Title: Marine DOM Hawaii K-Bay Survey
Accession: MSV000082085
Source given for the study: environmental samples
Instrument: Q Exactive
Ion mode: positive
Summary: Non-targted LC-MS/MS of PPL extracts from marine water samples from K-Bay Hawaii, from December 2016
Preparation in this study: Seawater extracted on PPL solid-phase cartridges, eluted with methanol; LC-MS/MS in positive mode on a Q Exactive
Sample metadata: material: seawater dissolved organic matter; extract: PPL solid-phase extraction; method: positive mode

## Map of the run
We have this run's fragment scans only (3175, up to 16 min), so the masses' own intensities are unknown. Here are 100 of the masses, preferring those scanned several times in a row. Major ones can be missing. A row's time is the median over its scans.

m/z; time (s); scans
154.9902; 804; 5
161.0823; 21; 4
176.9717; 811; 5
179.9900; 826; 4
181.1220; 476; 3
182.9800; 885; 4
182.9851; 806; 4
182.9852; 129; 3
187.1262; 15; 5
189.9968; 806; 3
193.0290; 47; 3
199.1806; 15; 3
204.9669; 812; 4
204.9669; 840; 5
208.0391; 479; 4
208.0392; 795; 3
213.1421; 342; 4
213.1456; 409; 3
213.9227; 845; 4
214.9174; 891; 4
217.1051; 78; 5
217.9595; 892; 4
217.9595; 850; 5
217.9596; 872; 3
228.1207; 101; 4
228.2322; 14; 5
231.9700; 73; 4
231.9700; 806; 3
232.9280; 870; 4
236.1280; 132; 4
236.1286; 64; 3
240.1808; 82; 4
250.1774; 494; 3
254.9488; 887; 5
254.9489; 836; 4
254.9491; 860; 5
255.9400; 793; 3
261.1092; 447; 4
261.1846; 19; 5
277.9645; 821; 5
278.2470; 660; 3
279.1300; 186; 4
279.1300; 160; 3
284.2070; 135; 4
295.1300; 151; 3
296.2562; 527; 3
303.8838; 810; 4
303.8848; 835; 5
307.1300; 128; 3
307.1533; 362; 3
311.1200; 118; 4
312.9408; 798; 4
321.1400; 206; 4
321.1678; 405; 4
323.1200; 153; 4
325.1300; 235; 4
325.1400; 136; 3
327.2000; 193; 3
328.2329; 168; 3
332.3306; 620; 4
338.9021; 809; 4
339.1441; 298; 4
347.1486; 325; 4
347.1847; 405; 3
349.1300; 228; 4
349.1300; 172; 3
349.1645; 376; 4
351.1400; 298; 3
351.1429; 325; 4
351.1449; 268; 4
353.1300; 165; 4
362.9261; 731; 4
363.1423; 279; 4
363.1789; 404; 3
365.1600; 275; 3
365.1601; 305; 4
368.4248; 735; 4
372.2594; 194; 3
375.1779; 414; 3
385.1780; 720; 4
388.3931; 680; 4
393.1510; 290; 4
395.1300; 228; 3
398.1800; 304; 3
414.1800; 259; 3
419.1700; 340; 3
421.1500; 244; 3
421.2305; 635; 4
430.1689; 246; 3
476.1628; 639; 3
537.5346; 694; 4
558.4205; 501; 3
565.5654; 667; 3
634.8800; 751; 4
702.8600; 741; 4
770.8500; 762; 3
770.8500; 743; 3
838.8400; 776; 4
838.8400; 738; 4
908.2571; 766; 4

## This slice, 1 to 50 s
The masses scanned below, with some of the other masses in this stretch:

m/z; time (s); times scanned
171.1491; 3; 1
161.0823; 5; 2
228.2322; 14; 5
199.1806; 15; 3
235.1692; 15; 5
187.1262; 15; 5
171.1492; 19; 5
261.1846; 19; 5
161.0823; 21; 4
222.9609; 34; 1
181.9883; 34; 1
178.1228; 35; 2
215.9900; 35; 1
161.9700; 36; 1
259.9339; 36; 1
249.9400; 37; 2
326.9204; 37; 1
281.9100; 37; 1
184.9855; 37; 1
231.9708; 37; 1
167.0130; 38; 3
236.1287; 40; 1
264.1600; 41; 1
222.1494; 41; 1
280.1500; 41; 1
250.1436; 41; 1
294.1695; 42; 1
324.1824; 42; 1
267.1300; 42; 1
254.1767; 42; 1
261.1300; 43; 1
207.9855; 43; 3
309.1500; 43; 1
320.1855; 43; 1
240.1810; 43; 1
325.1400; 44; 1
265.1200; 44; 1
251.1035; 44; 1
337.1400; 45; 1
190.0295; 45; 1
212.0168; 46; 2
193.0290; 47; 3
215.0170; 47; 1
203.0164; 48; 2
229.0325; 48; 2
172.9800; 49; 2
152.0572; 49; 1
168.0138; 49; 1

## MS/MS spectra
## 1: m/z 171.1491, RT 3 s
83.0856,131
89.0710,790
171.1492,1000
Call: C9H19N2O+; most likely C9H18N2O as [M+H]+. No structure assigned.
Peak formulas, by exact mass: 171.1492 = precursor | 89.0710 = C3H9N2O+ (loss of C6H10) | 83.0856 = C6H11+ (loss of C3H8N2O)
Candidates for C9H18N2O [M+H]+, with the chance of each: 3-Cyclohexyl-1,1-dimethylurea, CN(C)C(=O)NC1CCCCC1 (0.25) | 1-Cyclohexyl-3-ethylurea, CCNC(=O)NC1CCCCC1 (0.05) | not listed (0.70)

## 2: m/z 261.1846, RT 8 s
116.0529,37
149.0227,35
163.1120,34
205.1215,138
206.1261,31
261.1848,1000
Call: C17H25O2+; most likely C17H24O2 as [M+H]+. No structure assigned.
Peak formulas, by exact mass: 261.1848 = precursor | 205.1215 = C13H17O2+ (loss of C4H8) | 163.1120 = C11H15O+ (loss of C6H10O)

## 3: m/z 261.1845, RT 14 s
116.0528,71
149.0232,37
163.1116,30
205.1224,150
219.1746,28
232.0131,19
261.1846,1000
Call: C17H25O2+; most likely C17H24O2 as [M+H]+. No structure assigned. A better scan would help confirm this.
Peak formulas, by exact mass: 261.1846 = precursor | 219.1746 = C15H23O+ (loss of C2H2O) | 205.1224 = C13H17O2+ (loss of C4H8) | 163.1116 = C11H15O+ (loss of C6H10O)

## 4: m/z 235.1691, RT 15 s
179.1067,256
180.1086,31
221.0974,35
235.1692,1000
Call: C15H23O2+; most likely C15H22O2 as [M+H]+. No structure assigned.
Peak formulas, by exact mass: 235.1692 = precursor | 179.1067 = C11H15O2+ (loss of C4H8)

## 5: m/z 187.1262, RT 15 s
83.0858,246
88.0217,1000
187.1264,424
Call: Likely 3-cyclohexyl-1,1-dimethylthiourea, CN(C)C(=S)NC1CCCCC1 (C9H18N2S, [M+H]+).
Peak formulas, by exact mass: 187.1264 = precursor | 88.0217 = C3H6NS+ (loss of C6H13N) | 83.0858 = C6H11+ (*C1CCCCC1)
Candidates for C9H18N2S [M+H]+, with the chance of each: 3-cyclohexyl-1,1-dimethylthiourea, CN(C)C(=S)NC1CCCCC1 (0.77) | not listed (0.23)

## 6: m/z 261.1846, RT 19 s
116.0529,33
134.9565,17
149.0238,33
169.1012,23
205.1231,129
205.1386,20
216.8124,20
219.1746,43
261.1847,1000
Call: C17H25O2+; most likely C17H24O2 as [M+H]+. No structure assigned. A better scan would help confirm this.
Peak formulas, by exact mass: 261.1847 = precursor | 219.1746 = C15H23O+ (loss of C2H2O) | 205.1231 = C13H17O2+ (loss of C4H8)

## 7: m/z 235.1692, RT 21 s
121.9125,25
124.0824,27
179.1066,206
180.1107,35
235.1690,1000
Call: C15H23O2+; most likely C15H22O2 as [M+H]+. No structure assigned.
Peak formulas, by exact mass: 235.1690 = precursor | 179.1066 = C11H15O2+ (loss of C4H8)

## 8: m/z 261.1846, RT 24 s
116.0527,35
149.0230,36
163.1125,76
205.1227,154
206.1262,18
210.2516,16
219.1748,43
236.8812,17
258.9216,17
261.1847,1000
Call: C17H25O2+; most likely C17H24O2 as [M+H]+. No structure assigned. A better scan would help confirm this.
Peak formulas, by exact mass: 261.1847 = precursor | 219.1748 = C15H23O+ (loss of C2H2O) | 205.1227 = C13H17O2+ (loss of C4H8) | 163.1125 = C11H15O+ (loss of C6H10O)

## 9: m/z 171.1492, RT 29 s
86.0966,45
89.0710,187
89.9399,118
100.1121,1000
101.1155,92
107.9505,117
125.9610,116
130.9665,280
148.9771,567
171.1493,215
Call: C9H19N2O+; most likely C9H18N2O as [M+H]+. No structure assigned.

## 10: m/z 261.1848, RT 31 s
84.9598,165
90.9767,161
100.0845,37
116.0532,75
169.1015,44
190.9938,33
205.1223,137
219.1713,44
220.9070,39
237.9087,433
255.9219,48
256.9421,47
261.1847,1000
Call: Reads as inorganic or metal-containing ion.

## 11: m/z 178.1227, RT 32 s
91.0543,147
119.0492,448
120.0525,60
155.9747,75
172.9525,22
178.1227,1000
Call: The ion is C11H16NO+. A better scan would help confirm this.
Peak formulas, by exact mass: 178.1227 = precursor | 119.0492 = C8H7O+ (loss of C3H9N) | 91.0543 = C7H7+ (loss of C4H9NO)

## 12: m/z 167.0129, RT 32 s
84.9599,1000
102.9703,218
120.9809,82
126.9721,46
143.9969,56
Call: Reads as inorganic or metal-containing ion.

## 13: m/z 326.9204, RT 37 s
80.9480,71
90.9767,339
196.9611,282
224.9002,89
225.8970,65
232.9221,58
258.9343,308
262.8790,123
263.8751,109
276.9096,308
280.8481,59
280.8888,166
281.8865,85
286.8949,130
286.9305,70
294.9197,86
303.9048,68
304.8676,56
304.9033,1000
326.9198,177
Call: Reads as inorganic or metal-containing ion.

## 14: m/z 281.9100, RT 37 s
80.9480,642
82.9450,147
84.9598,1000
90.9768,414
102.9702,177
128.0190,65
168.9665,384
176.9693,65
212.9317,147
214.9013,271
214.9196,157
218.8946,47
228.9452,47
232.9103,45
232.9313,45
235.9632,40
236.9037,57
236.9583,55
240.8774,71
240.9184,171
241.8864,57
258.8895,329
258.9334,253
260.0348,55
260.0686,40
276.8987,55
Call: Reads as inorganic or metal-containing ion.

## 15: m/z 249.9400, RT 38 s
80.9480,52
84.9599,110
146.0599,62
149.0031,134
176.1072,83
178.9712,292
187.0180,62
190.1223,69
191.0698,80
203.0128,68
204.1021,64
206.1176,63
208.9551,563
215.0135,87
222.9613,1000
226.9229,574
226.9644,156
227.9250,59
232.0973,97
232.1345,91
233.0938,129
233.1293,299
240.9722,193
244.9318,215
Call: Reads as inorganic or metal-containing ion.

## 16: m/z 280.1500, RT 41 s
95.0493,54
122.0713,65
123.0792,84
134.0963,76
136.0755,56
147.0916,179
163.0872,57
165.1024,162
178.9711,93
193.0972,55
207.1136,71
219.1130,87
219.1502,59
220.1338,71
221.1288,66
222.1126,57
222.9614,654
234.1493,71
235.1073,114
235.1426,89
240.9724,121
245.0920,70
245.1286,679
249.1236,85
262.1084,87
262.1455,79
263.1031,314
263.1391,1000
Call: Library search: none. No confident formula.

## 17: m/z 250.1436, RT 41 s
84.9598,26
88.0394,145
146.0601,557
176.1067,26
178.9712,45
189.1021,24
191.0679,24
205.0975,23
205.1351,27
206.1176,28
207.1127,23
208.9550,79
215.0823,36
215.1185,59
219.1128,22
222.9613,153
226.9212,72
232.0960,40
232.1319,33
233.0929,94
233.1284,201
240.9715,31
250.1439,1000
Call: The ion is C14H20NO3+.
Peak formulas, by exact mass: 250.1439 = precursor | 232.1319 = C14H18NO2+ (loss of H2O) | 206.1176 = C12H16NO2+ (loss of C2H4O) | 176.1067 = C11H14NO+ (loss of C3H6O2) | 146.0601 = C9H8NO+ | 88.0394 = C3H6NO2+

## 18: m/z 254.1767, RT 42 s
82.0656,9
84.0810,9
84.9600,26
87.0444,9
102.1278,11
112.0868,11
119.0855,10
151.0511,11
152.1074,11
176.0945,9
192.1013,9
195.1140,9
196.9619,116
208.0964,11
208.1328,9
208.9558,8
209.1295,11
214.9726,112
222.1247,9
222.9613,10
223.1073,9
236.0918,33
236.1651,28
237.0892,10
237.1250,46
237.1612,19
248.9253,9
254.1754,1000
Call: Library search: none. No confident formula. Fragments with one fitting formula: 152.1074 C9H14NO+, 119.0855 C9H11+, 102.1278 C6H16N+, 87.0444 C4H7O2+, 84.0810 C5H10N+, 82.0656 C5H8N+.

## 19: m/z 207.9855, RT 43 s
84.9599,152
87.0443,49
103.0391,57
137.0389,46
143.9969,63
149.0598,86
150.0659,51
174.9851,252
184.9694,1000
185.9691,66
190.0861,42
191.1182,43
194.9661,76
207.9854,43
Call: Reads as inorganic or metal-containing ion.

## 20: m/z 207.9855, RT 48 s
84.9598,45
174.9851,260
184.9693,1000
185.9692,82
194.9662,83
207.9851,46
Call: Reads as inorganic or metal-containing ion.

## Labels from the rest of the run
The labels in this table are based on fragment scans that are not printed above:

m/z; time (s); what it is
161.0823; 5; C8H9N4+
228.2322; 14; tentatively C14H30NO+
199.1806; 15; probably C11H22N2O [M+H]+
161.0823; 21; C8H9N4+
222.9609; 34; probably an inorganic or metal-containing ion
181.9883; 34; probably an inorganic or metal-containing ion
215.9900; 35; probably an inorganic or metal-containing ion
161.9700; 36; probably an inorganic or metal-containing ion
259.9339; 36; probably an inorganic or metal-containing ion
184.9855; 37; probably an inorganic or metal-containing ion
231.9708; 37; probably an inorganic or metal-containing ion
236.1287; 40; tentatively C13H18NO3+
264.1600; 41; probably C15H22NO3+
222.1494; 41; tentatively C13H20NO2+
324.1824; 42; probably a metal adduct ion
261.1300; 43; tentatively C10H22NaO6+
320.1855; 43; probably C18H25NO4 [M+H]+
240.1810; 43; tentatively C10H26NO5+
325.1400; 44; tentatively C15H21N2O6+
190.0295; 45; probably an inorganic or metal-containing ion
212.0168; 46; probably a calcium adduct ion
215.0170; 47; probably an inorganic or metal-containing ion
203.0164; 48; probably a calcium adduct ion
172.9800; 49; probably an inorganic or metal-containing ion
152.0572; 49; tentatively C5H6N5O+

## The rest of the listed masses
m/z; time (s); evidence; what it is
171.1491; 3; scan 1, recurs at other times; probably C9H18N2O [M+H]+ (perhaps background, or a peak's tail)
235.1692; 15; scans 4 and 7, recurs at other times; probably C15H22O2 [M+H]+ (perhaps background, or a peak's tail)
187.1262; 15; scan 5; likely 3-cyclohexyl-1,1-dimethylthiourea, C9H18N2S [M+H]+
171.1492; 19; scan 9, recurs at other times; probably C9H18N2O [M+H]+ (perhaps background, or a peak's tail)
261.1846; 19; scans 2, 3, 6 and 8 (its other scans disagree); probably C17H24O2 [M+H]+
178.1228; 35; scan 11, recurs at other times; probably C11H16NO+ (perhaps background, or a peak's tail)
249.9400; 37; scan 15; probably an inorganic or metal-containing ion
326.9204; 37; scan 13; probably an inorganic or metal-containing ion
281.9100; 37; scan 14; probably an inorganic or metal-containing ion
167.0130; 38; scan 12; probably an inorganic or metal-containing ion
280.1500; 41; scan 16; unlabelled
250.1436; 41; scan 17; C14H20NO3+
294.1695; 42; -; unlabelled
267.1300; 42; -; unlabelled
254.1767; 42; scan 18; unlabelled
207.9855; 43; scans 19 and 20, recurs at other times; probably an inorganic or metal-containing ion (perhaps background, or a peak's tail)
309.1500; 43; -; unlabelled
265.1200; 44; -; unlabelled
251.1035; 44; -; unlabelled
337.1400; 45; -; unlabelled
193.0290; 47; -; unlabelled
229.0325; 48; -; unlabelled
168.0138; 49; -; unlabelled